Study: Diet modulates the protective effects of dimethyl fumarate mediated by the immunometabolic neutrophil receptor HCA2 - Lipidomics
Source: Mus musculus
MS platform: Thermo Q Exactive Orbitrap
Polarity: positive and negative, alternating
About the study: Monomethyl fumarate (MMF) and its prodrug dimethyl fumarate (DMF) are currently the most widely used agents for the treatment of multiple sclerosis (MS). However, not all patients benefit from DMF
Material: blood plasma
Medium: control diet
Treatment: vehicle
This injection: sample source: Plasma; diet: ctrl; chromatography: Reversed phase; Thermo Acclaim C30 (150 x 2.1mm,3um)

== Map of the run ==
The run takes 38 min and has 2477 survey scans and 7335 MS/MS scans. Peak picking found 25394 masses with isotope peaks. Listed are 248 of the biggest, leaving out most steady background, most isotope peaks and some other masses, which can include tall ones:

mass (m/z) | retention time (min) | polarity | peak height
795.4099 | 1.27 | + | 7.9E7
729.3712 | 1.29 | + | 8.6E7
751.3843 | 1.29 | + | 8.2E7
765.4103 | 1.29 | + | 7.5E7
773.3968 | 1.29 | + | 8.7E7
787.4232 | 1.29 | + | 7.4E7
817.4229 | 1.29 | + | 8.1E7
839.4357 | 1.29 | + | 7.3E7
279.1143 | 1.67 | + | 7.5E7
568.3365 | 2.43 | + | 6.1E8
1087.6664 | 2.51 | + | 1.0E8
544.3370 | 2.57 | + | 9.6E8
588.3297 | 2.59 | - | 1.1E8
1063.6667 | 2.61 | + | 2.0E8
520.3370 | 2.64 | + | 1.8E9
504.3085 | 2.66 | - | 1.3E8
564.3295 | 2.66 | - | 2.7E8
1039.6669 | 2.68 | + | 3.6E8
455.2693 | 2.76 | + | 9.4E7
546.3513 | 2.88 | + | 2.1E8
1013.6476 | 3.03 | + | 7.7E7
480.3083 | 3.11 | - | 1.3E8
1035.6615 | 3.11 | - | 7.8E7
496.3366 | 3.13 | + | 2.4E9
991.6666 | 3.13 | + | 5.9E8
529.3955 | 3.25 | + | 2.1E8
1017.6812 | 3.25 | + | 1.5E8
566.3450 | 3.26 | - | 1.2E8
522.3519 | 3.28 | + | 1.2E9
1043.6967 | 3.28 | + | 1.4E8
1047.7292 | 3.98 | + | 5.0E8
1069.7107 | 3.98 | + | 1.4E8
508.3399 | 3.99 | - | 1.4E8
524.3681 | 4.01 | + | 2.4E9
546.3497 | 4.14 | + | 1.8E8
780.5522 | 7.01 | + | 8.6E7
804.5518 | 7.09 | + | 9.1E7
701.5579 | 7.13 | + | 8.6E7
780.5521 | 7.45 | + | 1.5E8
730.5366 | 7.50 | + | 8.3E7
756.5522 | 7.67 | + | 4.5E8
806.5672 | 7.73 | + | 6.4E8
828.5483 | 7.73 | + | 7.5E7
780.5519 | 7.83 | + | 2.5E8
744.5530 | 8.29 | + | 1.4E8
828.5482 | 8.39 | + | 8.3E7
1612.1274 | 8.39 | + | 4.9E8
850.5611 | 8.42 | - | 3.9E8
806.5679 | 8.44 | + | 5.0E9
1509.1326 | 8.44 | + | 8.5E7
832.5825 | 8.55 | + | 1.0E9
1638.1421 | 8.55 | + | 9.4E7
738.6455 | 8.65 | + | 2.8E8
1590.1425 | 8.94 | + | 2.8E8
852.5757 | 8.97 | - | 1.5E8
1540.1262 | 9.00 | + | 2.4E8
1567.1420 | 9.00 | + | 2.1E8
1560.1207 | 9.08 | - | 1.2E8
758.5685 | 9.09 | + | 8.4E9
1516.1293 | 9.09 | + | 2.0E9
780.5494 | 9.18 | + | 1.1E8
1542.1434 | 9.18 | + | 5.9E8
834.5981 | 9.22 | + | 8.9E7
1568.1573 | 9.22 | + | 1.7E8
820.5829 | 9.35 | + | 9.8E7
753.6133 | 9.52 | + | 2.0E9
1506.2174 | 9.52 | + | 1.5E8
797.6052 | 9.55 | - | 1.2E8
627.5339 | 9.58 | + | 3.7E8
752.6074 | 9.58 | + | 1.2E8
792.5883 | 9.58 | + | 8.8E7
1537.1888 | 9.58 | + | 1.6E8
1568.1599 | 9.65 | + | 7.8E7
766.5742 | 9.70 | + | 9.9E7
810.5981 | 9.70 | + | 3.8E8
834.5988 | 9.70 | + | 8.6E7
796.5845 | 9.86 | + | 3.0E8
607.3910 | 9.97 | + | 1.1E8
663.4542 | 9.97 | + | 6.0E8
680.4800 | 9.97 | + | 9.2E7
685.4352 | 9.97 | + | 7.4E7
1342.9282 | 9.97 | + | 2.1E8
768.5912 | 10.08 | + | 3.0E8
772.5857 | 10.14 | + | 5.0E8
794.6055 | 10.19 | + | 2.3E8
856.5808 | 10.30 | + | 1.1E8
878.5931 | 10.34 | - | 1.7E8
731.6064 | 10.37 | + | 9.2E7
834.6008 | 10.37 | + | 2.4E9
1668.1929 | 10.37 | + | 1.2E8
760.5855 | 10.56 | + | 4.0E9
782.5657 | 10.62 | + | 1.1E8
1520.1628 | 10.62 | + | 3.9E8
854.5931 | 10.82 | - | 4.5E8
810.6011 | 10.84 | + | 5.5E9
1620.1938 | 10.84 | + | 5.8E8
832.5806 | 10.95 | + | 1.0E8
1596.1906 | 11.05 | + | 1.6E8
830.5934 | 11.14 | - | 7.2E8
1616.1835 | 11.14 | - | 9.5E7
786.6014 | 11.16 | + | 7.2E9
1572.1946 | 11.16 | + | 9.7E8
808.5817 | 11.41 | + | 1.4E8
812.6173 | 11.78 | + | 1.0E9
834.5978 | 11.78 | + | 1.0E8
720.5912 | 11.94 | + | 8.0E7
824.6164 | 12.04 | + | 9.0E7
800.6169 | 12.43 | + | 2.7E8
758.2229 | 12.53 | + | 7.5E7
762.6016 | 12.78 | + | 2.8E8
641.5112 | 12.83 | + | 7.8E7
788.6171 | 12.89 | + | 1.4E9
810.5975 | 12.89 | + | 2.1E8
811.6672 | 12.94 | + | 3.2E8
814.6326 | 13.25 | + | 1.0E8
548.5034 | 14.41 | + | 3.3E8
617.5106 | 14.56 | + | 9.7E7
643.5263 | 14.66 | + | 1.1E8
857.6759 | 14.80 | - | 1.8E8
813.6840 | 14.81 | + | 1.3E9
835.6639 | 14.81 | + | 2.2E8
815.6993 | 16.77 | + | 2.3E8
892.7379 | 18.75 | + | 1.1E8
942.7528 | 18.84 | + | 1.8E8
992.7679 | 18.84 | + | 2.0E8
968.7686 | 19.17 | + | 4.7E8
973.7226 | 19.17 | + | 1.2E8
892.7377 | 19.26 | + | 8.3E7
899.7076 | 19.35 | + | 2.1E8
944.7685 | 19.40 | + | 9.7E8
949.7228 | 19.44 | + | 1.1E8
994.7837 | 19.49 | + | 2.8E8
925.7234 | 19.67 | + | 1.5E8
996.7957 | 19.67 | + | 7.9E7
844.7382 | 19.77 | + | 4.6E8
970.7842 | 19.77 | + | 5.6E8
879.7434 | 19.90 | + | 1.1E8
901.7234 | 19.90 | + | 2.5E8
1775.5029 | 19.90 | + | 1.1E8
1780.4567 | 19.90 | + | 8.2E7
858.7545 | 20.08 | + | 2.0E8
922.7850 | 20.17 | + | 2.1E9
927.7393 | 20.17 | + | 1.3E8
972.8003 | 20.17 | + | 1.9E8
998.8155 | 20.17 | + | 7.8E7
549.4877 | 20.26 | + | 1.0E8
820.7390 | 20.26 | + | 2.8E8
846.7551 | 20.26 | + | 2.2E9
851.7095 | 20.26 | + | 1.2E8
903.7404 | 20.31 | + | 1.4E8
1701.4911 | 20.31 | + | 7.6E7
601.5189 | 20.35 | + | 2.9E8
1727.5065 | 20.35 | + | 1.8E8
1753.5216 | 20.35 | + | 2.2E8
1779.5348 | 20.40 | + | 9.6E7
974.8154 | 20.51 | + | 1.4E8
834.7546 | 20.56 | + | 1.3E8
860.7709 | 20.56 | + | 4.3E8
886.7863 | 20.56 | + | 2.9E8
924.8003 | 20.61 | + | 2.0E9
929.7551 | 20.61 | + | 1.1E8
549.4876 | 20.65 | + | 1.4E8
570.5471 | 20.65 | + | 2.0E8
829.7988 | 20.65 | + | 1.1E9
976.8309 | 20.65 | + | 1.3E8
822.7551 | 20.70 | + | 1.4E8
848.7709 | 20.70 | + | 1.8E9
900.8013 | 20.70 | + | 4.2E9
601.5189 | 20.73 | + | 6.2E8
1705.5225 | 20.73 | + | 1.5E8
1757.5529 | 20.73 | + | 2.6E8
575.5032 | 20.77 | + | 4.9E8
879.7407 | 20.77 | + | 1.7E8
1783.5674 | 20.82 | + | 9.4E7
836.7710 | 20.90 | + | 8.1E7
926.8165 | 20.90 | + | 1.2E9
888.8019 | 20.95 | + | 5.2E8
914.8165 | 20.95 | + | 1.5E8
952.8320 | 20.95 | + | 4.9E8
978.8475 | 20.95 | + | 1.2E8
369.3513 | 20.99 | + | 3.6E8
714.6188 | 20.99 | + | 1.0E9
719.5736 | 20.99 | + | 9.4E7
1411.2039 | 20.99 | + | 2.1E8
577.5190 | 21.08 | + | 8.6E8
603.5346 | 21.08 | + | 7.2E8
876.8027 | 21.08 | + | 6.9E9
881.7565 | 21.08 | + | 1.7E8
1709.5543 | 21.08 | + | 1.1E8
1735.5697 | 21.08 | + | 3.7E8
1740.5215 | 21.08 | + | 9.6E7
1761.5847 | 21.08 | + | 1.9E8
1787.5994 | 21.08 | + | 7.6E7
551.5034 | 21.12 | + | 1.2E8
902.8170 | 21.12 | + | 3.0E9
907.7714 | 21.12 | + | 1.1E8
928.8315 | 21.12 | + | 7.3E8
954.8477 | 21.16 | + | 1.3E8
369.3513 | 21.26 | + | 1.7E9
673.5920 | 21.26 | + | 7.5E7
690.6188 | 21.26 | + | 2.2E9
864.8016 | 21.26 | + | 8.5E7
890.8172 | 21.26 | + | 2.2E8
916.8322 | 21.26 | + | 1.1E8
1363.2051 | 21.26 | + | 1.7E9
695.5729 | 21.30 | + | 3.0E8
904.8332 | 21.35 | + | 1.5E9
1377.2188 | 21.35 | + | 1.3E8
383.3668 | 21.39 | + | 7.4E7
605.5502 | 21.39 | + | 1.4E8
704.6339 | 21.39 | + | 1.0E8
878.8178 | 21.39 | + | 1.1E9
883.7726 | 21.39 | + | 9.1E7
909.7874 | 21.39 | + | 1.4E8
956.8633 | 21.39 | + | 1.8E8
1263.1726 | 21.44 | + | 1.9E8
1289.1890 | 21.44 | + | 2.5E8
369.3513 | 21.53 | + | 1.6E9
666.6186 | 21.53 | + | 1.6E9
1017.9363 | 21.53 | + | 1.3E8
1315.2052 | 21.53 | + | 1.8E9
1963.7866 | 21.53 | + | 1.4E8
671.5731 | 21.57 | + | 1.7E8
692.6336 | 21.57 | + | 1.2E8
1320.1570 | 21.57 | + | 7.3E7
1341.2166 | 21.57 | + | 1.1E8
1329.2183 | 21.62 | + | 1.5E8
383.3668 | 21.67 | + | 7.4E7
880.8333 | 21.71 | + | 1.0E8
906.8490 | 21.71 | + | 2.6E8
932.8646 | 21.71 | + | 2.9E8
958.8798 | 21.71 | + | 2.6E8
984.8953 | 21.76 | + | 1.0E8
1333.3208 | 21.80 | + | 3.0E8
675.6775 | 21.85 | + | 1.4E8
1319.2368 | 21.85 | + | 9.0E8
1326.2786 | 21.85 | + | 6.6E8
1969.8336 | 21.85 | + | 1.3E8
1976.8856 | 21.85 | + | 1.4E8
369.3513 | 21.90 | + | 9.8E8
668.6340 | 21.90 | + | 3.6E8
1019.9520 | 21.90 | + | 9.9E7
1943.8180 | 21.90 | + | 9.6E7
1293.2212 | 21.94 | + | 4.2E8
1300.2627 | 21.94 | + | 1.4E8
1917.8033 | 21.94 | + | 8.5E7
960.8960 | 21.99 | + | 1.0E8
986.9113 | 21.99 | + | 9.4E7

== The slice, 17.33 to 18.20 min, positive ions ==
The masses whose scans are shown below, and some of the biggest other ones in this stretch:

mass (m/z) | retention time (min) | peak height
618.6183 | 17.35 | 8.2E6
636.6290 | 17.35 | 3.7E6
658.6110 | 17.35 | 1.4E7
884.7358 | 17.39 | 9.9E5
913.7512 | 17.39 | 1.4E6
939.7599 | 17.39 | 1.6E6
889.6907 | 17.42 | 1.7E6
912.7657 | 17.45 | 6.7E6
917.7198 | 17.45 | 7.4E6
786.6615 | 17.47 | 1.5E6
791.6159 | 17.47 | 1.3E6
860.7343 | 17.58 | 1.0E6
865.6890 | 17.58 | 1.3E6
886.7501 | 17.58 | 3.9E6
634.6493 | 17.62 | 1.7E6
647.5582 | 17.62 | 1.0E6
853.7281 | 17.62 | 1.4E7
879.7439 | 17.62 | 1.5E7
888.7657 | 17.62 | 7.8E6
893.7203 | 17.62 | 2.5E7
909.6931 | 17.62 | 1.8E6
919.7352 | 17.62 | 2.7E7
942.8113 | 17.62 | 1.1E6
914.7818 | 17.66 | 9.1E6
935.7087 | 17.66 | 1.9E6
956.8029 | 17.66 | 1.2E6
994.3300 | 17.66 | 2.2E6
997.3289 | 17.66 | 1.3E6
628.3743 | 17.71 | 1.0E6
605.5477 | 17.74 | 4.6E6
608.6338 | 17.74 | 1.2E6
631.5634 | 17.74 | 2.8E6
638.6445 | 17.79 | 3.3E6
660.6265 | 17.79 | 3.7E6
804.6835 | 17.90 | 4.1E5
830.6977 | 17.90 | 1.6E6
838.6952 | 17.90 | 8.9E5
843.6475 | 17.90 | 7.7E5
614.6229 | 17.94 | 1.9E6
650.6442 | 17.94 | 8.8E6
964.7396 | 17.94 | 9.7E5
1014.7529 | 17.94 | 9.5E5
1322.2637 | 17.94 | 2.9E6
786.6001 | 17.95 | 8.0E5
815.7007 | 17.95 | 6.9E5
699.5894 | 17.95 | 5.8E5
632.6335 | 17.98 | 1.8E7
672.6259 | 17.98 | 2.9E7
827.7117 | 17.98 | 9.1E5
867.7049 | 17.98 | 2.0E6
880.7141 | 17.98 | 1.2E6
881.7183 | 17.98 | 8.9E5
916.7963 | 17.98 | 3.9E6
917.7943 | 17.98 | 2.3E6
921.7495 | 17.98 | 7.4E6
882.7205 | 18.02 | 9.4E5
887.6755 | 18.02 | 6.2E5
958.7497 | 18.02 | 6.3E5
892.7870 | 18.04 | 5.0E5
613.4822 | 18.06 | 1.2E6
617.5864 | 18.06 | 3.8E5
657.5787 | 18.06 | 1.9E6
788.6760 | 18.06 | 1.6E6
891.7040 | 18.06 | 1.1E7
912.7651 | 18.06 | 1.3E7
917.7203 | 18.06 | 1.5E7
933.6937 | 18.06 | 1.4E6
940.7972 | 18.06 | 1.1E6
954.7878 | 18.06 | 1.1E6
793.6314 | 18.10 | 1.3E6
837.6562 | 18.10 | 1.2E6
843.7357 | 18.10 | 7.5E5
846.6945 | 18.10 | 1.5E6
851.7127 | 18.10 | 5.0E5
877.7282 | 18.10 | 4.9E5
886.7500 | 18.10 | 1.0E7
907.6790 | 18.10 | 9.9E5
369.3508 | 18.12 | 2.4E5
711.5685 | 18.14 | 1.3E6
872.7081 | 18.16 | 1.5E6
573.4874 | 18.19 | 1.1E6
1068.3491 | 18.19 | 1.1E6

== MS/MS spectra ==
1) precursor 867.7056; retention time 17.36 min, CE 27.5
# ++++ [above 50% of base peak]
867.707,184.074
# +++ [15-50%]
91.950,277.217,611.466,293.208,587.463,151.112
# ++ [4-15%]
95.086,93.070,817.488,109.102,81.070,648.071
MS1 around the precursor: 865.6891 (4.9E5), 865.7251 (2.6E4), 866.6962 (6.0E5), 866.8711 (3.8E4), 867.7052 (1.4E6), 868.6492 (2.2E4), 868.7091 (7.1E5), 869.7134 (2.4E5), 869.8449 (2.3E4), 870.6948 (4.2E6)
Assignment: Low-mass fragments fit 109.102 C8H13+, 95.086 C7H11+, 93.070 C7H9+, 81.070 C6H9+. No confident formula. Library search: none.

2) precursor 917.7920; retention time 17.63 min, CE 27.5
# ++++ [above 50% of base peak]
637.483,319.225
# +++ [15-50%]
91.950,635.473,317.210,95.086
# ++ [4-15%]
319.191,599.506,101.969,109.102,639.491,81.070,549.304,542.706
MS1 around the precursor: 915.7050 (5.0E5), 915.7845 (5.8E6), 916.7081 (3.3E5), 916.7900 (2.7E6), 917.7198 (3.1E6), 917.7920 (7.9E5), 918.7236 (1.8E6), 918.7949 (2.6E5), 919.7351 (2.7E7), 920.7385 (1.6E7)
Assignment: Low-mass fragments fit 109.102 C8H13+, 95.086 C7H11+, 81.070 C6H9+. No confident formula. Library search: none. The spectrum may be mixed.

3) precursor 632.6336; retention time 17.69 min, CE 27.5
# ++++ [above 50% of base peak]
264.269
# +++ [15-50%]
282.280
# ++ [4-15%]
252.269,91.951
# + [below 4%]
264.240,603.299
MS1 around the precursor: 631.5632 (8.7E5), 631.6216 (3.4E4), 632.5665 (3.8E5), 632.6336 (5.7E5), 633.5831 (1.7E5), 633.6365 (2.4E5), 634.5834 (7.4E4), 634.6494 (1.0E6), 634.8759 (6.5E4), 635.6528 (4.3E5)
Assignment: Cer 18:1;O2/24:0, C42H83NO3, [M+H-H2O]+; ceramide by its class-specific fragments. Double-bond positions are not determined.
Peaks: 252.269 C17H34N+; 264.269 C18H34N+; 282.280 C18H36NO+

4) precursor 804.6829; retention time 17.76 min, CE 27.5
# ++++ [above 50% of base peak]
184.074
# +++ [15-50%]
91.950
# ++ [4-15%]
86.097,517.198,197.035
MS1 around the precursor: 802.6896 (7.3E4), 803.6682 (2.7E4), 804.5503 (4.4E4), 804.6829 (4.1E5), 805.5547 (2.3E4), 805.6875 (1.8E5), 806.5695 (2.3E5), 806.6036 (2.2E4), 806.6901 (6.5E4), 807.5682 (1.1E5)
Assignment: [M+H]+ of PC O-38:0, C46H94NO7P (rule-based lipid annotation). Sum composition; the individual chains are not resolved.
Peaks: 86.097 C5H12N+; 184.074 C5H15NO4P+

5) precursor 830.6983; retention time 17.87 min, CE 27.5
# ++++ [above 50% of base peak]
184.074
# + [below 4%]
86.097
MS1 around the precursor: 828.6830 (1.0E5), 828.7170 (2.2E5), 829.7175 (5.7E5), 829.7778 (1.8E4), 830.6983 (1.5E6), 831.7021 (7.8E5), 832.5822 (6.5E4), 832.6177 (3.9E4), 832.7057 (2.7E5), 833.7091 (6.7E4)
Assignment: Level 3: PC O-40:1 | C48H96NO7P | [M+H]+.
Peaks: 184.074 C5H15NO4P+

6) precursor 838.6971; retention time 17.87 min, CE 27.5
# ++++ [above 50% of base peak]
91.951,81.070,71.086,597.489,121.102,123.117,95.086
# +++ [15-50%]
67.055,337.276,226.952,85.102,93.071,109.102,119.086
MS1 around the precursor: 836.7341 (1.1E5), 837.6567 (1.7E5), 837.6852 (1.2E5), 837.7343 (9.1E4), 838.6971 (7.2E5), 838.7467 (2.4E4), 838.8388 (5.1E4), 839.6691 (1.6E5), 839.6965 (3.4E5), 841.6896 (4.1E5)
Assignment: Low-mass fragments fit 123.117 C9H15+, 121.102 C9H13+, 119.086 C9H11+, 109.102 C8H13+, 95.086 C7H11+, 93.071 C7H9+, 85.102 C6H13+, 81.070 C6H9+, 71.086 C5H11+, 67.055 C5H7+. No confident formula. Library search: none.

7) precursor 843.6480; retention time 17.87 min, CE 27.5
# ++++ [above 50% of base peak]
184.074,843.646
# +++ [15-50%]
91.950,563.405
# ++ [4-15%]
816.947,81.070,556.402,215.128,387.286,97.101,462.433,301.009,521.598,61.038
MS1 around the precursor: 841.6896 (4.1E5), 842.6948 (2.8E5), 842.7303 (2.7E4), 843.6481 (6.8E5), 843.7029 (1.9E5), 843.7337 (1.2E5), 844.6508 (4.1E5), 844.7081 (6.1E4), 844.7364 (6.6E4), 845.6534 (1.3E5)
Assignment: Low-mass fragments fit 97.101 C7H13+, 81.070 C6H9+. No confident formula. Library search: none.

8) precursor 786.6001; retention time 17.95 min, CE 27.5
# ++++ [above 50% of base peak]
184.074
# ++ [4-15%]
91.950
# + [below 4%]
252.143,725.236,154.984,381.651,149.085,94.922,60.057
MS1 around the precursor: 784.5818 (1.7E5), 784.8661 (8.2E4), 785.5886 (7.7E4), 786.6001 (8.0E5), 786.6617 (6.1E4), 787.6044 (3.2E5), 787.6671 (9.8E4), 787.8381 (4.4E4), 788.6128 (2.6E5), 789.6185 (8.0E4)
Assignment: PC 36:2, C44H84NO8P, [M+H]+; phosphatidylcholine by its class-specific fragments.
Peaks: 184.074 C5H15NO4P+

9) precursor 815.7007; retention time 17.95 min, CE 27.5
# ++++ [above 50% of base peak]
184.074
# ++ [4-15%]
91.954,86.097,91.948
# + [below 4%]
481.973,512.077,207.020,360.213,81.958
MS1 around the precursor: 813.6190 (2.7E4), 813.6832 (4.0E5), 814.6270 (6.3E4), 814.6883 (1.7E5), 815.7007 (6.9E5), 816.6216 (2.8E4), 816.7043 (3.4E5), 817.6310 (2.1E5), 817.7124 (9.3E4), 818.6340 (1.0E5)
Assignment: Lipid: SM 42:1;O2 (C47H95N2O6P, [M+H]+).
Peaks: 86.097 C5H12N+; 184.074 C5H15NO4P+

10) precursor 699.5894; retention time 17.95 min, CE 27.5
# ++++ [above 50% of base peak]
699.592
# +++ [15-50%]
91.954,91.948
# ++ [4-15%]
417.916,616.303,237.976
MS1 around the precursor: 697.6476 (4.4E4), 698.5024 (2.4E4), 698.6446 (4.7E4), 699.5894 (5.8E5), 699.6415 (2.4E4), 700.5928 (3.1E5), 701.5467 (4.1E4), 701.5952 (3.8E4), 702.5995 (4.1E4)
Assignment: Likely inorganic or metal-containing ion.

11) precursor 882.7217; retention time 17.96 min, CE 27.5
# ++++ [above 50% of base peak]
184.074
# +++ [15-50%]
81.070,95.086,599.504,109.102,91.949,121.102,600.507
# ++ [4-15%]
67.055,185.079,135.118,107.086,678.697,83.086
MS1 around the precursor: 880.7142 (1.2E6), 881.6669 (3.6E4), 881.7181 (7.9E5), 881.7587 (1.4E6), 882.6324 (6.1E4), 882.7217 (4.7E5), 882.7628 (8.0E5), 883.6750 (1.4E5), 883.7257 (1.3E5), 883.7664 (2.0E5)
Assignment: Probably PC O-44:4, C52H98NO7P, as [M+H]+. The selected precursor is its M+2 isotope peak. The spectrum may be mixed.

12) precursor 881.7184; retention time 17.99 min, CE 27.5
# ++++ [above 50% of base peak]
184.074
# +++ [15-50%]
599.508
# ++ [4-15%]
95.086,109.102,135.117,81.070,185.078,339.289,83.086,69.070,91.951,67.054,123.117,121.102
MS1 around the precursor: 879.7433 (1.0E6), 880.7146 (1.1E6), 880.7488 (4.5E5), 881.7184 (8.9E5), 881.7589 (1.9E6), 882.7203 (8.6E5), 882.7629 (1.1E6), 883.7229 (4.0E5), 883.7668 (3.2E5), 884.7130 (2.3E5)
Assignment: Lipid PC O-44:4 (C52H98NO7P, [M+H]+); chains and positions are not fixed. The selected precursor is its M+1 isotope peak. The spectrum may be mixed.

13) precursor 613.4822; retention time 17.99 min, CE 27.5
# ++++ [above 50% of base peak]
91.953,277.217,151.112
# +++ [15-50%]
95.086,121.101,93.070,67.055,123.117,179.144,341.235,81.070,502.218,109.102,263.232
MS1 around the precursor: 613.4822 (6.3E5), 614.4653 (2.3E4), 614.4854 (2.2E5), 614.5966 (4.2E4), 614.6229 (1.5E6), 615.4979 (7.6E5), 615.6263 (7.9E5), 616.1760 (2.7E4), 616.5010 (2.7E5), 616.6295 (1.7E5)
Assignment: Tentative composition C39H65O5+. The call may need more than this one scan.
Peaks: 67.055 C5H7+; 81.070 C6H9+; 93.070 C7H9+; 95.086 C7H11+; 109.102 C8H13+; 121.101 C9H13+; 123.117 C9H15+; 151.112 C10H15O+; 179.144 C12H19O+; 277.217 C18H29O2+; 341.235 C19H33O5+

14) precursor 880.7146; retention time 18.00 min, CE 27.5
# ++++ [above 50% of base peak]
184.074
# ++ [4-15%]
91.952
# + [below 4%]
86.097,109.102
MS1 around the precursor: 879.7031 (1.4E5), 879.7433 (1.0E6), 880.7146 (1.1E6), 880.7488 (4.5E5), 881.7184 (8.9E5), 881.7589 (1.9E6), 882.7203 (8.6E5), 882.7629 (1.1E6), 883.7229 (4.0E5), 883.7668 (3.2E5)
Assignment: Level 3: PC O-44:4 | C52H98NO7P | [M+H]+.
Peaks: 184.074 C5H15NO4P+

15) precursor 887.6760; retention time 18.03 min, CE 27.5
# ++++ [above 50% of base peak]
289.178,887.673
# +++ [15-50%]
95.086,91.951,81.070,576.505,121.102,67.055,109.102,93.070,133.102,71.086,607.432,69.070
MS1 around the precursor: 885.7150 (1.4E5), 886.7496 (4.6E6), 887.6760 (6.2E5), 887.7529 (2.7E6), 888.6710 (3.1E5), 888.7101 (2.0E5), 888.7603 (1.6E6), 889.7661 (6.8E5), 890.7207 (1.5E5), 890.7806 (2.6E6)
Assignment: Low-mass fragments fit 133.102 C10H13+, 121.102 C9H13+, 109.102 C8H13+, 95.086 C7H11+, 93.070 C7H9+, 81.070 C6H9+, 71.086 C5H11+, 69.070 C5H9+, 67.055 C5H7+. No confident formula. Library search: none. The spectrum may be mixed.

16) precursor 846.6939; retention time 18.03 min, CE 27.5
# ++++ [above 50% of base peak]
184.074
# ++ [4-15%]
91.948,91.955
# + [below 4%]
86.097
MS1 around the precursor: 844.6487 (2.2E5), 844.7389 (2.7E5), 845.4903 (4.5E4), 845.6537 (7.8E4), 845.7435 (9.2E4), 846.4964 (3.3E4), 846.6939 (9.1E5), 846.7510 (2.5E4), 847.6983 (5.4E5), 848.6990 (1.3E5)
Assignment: PC 40:0, C48H96NO8P, [M+H]+; phosphatidylcholine by its class-specific fragments. Only the total of carbons and double bonds is known.
Peaks: 184.074 C5H15NO4P+

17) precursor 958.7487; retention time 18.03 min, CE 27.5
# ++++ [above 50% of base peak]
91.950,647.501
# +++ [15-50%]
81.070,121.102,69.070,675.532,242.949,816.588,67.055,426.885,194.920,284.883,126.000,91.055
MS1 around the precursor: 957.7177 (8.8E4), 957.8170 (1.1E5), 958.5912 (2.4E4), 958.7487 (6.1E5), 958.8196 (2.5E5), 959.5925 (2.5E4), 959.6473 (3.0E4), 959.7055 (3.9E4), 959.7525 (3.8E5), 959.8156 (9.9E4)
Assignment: Tentative composition C59H101NNaO7+. Another ion of the same compound would help confirm this.
Peaks: 67.055 C5H7+; 69.070 C5H9+; 81.070 C6H9+; 91.055 C7H7+; 121.102 C9H13+; 816.588 C50H81NaO7+•

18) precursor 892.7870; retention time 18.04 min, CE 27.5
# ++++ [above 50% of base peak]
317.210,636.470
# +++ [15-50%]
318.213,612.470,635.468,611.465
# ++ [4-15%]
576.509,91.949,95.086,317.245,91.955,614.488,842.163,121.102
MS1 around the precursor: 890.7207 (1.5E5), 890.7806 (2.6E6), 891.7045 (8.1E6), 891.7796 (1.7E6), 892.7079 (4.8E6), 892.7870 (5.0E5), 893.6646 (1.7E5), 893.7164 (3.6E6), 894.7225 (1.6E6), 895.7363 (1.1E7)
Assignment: Low-mass fragments fit 121.102 C9H13+, 95.086 C7H11+. No confident formula. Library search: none. The spectrum may be mixed.

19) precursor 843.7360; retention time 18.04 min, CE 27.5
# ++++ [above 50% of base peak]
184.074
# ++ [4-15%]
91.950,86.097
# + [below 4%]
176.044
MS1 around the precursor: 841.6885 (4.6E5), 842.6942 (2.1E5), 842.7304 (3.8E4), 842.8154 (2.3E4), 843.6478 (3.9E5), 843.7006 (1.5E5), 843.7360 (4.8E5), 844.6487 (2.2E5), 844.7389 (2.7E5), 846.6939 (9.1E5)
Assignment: Probably SM 44:1;O2, C49H99N2O6P, as [M+H]+. The spectrum may be mixed.
Peaks: 86.097 C5H12N+; 184.074 C5H15NO4P+

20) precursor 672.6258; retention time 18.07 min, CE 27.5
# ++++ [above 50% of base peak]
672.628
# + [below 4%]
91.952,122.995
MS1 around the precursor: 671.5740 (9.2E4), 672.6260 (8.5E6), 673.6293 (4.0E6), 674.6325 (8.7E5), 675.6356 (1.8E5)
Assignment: Tentative composition C42H83NNaO3+. Another ion of the same compound would help confirm this.

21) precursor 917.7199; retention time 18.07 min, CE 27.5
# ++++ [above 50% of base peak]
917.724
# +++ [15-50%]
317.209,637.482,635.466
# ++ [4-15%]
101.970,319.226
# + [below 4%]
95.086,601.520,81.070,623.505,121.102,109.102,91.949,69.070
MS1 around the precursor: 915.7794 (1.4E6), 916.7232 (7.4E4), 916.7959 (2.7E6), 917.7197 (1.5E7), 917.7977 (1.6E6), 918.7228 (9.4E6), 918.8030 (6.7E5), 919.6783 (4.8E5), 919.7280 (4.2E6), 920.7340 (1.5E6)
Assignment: Tentative composition C57H98NaO7+.
Peaks: 69.070 C5H9+; 81.070 C6H9+; 95.086 C7H11+; 109.102 C8H13+; 121.102 C9H13+; 317.209 C18H30NaO3+; 917.724 C57H98NaO7+ precursor

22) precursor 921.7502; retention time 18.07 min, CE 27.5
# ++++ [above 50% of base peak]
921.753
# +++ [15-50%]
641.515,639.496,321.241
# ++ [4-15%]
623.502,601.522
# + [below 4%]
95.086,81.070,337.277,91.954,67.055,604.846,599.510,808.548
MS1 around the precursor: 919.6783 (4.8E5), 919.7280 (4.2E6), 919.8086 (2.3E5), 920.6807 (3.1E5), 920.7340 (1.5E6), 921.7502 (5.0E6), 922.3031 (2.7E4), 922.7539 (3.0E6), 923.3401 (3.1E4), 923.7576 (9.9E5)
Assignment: Tentative composition C57H102NaO7+.
Peaks: 67.055 C5H7+; 81.070 C6H9+; 95.086 C7H11+; 321.241 C18H34NaO3+; 337.277 C21H37O3+; 599.510 C39H67O4+; 921.753 C57H102NaO7+ precursor

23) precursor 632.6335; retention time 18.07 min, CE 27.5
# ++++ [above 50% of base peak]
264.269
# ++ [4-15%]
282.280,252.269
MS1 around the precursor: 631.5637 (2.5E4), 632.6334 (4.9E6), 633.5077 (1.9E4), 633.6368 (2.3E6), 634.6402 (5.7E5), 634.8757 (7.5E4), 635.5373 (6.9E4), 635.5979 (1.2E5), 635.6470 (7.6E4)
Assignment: The fragments point to ceramide: Cer 18:1;O2/24:0, C42H83NO3, [M+H-H2O]+.
Peaks: 252.269 C17H34N+; 264.269 C18H34N+; 282.280 C18H36NO+

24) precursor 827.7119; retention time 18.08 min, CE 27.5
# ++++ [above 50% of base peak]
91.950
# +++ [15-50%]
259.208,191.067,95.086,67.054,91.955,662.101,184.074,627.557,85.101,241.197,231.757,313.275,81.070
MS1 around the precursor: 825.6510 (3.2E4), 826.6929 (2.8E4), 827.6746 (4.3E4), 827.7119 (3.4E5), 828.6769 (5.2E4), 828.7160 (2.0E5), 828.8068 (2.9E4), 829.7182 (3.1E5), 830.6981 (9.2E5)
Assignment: Low-mass fragments fit 95.086 C7H11+, 85.101 C6H13+, 81.070 C6H9+, 67.054 C5H7+. No confident formula. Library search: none.

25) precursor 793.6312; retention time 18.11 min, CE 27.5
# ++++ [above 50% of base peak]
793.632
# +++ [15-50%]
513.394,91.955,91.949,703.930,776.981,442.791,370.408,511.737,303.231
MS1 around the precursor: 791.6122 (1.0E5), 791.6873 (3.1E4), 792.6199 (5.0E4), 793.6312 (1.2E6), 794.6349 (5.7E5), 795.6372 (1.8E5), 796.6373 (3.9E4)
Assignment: Composition C49H86NaO6+; not identified further. A better scan would help confirm this. Some main peaks are unassigned, so the spectrum may be mixed.

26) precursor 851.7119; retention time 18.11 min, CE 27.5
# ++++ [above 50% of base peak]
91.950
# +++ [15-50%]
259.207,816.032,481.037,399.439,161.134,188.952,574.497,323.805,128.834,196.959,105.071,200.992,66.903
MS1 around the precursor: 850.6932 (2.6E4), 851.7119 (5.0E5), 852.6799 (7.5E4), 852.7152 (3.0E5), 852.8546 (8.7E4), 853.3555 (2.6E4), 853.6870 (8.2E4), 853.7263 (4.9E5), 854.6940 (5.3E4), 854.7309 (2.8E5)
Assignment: Tentative composition C55H95O6+. Some main peaks are unassigned, so the spectrum may be mixed.

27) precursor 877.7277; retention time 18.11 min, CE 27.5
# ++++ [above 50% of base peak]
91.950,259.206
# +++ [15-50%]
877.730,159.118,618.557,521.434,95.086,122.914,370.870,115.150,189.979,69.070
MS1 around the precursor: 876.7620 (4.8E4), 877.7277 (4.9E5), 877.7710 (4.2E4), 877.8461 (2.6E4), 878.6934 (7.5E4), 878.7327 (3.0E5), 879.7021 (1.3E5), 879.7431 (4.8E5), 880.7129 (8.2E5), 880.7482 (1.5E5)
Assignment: Low-mass fragments fit 159.118 C12H15+, 95.086 C7H11+, 69.070 C5H9+. No confident formula. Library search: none.

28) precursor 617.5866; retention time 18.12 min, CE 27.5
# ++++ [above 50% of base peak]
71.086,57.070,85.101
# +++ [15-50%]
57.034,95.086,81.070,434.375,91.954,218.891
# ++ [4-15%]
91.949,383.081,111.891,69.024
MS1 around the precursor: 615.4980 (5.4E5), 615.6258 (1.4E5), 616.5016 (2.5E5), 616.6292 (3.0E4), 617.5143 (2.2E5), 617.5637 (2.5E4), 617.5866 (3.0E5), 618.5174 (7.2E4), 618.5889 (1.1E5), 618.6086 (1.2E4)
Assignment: Tentative formulas, best first: C41H77O3+ 0.78. Top candidate: [M+H]+ of C41H76O3. If C41H77O3+: fragments: 95.086 C7H11+, 85.101 C6H13+, 81.070 C6H9+, 71.086 C5H11+, 57.070 C4H9+, 57.034 C3H5O+. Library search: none.

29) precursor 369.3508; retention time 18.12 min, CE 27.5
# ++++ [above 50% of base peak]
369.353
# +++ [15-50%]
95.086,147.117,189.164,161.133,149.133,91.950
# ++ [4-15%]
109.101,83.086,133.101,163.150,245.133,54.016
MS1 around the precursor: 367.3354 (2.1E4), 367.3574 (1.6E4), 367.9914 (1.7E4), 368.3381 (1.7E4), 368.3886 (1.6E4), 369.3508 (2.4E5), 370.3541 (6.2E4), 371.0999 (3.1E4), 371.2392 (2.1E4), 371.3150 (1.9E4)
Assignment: Tentative composition C27H45+.
Peaks: 83.086 C6H11+; 95.086 C7H11+; 109.101 C8H13+; 133.101 C10H13+; 147.117 C11H15+; 149.133 C11H17+; 161.133 C12H17+; 163.150 C12H19+; 189.164 C14H21+; 369.353 C27H45+ precursor

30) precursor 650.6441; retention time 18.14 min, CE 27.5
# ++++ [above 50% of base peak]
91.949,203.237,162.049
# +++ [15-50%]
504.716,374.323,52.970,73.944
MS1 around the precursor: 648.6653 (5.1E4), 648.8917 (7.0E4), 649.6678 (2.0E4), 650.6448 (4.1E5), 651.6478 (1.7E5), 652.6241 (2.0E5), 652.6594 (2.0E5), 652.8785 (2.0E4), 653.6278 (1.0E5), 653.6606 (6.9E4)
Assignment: Elutes with scan 20, and together they fit one molecule, C42H83NO3, as [M+Na]+ there and [M+H]+ here. So this ion is probably C42H84NO3+.

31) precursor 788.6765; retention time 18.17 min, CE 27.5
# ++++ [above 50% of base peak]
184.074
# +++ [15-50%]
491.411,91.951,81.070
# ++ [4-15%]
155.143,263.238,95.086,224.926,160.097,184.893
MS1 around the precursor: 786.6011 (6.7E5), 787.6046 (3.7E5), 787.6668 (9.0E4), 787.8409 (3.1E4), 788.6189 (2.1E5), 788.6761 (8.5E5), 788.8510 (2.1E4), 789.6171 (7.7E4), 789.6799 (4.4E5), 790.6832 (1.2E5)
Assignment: Low-mass fragments fit 95.086 C7H11+, 81.070 C6H9+. No confident formula. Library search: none.

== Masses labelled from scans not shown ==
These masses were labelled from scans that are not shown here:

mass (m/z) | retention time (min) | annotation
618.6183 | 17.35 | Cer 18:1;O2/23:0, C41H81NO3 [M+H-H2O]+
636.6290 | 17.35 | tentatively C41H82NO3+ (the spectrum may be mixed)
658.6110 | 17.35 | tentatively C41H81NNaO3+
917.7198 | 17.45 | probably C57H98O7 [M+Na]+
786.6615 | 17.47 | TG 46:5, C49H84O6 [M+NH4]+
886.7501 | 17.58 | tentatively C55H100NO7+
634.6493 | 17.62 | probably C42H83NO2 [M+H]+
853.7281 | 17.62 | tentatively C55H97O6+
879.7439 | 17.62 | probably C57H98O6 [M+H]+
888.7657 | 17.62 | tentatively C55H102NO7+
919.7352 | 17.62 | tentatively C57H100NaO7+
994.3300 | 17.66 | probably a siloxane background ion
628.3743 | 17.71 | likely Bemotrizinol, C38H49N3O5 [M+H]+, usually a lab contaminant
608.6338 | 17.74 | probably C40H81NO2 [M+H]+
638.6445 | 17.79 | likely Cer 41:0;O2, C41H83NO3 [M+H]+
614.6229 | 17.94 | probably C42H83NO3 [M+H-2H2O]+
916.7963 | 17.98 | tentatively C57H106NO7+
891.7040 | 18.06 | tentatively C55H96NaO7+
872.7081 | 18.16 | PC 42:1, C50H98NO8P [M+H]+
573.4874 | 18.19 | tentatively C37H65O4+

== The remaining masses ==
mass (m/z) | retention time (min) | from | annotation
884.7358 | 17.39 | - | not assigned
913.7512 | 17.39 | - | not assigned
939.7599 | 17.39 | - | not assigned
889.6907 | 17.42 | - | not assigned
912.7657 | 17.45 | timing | probably [M+NH4]+ of the molecule that gives 917.7198 (C57H98O7)
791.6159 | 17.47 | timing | probably [M+Na]+ of the molecule that gives 786.6615 (TG 46:5)
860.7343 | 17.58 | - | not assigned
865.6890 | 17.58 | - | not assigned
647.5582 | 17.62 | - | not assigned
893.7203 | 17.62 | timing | probably [M+Na]+ of the molecule that gives 888.7657 (tentatively C55H98O7)
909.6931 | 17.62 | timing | probably [M+K]+ of the molecule that gives 888.7657 (tentatively C55H98O7)
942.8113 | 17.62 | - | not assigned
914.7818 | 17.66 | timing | probably [M+NH4]+ of the molecule that gives 919.7352 (tentatively C57H100O7)
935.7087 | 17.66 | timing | probably [M+K]+ of the molecule that gives 919.7352 (tentatively C57H100O7)
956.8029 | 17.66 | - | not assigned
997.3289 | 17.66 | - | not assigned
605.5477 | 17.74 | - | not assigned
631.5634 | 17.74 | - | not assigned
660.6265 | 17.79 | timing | probably [M+Na]+ of the molecule that gives 638.6445 (likely Cer 41:0;O2)
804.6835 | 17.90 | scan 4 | PC O-38:0, C46H94NO7P [M+H]+
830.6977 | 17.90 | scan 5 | PC O-40:1, C48H96NO7P [M+H]+
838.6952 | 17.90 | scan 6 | not assigned
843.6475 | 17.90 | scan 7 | not assigned
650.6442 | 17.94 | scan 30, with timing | probably [M+H]+ of the molecule that gives 672.6259 (tentatively C42H83NO3)
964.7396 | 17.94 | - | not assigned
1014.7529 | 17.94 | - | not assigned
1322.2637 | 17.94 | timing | probably [2M+Na]+ of the molecule that gives 632.6335 (Cer 18:1;O2/24:0)
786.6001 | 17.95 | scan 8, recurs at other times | PC 36:2, C44H84NO8P [M+H]+ (perhaps background, or a peak's tail)
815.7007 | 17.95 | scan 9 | SM 42:1;O2, C47H95N2O6P [M+H]+
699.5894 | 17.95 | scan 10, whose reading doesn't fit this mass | not assigned
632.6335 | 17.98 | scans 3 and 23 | Cer 18:1;O2/24:0, C42H83NO3 [M+H-H2O]+
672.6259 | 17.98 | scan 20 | tentatively C42H83NNaO3+, which with 650.6442 fits [M+Na]+ of C42H83NO3
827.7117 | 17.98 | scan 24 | not assigned
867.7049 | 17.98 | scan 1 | not assigned
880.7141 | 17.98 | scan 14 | PC O-44:4, C52H98NO7P [M+H]+
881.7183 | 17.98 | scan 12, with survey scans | probably an isotope peak of 880.7141
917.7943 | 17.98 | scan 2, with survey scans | probably an isotope peak of 916.7963
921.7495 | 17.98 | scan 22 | tentatively C57H102NaO7+
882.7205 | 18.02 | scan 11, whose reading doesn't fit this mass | not assigned
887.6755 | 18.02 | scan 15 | not assigned
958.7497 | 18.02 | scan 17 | tentatively C59H101NNaO7+
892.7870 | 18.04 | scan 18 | not assigned
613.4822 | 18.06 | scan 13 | tentatively C39H65O5+
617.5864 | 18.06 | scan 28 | not assigned
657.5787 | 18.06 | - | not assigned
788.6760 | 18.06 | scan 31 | not assigned
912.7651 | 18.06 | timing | probably [M+NH4]+ of the molecule that gives 917.7203 (tentatively C57H98O7)
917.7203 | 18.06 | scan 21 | tentatively C57H98NaO7+, which with 912.7651 and 933.6937 fits [M+Na]+ of C57H98O7
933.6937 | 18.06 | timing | probably [M+K]+ of the molecule that gives 917.7203 (tentatively C57H98O7)
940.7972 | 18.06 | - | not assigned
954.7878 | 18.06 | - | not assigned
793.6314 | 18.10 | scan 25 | probably C49H86NaO6+ (the spectrum may be mixed)
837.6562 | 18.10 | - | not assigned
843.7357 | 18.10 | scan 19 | likely SM 44:1;O2, C49H99N2O6P [M+H]+ (the spectrum may be mixed)
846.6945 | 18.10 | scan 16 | PC 40:0, C48H96NO8P [M+H]+
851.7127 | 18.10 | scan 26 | tentatively C55H95O6+ (the spectrum may be mixed)
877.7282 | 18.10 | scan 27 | not assigned
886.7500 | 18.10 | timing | probably [M+NH4]+ of the molecule that gives 891.7040 (tentatively C55H96O7)
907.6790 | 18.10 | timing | probably [M+K]+ of the molecule that gives 891.7040 (tentatively C55H96O7)
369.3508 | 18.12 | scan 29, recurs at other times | tentatively C27H45+ (perhaps background, or a peak's tail)
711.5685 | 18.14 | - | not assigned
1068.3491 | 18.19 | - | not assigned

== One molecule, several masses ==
- At 17.45 min, 2 masses probably come from one molecule, C57H98O7: 917.7198 [M+Na]+ and 912.7657 [M+NH4]+.
- At 17.47 min, 2 masses probably come from one molecule, TG 46:5 (C49H84O6): 786.6615 [M+NH4]+ and 791.6159 [M+Na]+.
- At 17.62 min, 3 masses probably come from one molecule, C57H100O7: 919.7352 [M+Na]+, 914.7818 [M+NH4]+ and 935.7087 [M+K]+.
- At 17.62 min, 3 masses probably come from one molecule, C55H98O7: 888.7657 [M+NH4]+, 893.7203 [M+Na]+ and 909.6931 [M+K]+.
- At 17.79 min, 2 masses probably come from one molecule, likely Cer 41:0;O2 (C41H83NO3): 638.6445 [M+H]+ and 660.6265 [M+Na]+.
- At 17.98 min, 2 masses probably come from one molecule, Cer 18:1;O2/24:0 (C42H83NO3): 632.6335 [M+H-H2O]+ and 1322.2637 [2M+Na]+.
- At 17.98 min, 2 masses probably come from one molecule, C42H83NO3: 672.6259 [M+Na]+ and 650.6442 [M+H]+.
- At 18.06 min, 3 masses probably come from one molecule, C57H98O7: 917.7203 [M+Na]+, 912.7651 [M+NH4]+ and 933.6937 [M+K]+.
- At 18.06 min, 3 masses probably come from one molecule, C55H96O7: 891.7040 [M+Na]+, 886.7500 [M+NH4]+ and 907.6790 [M+K]+.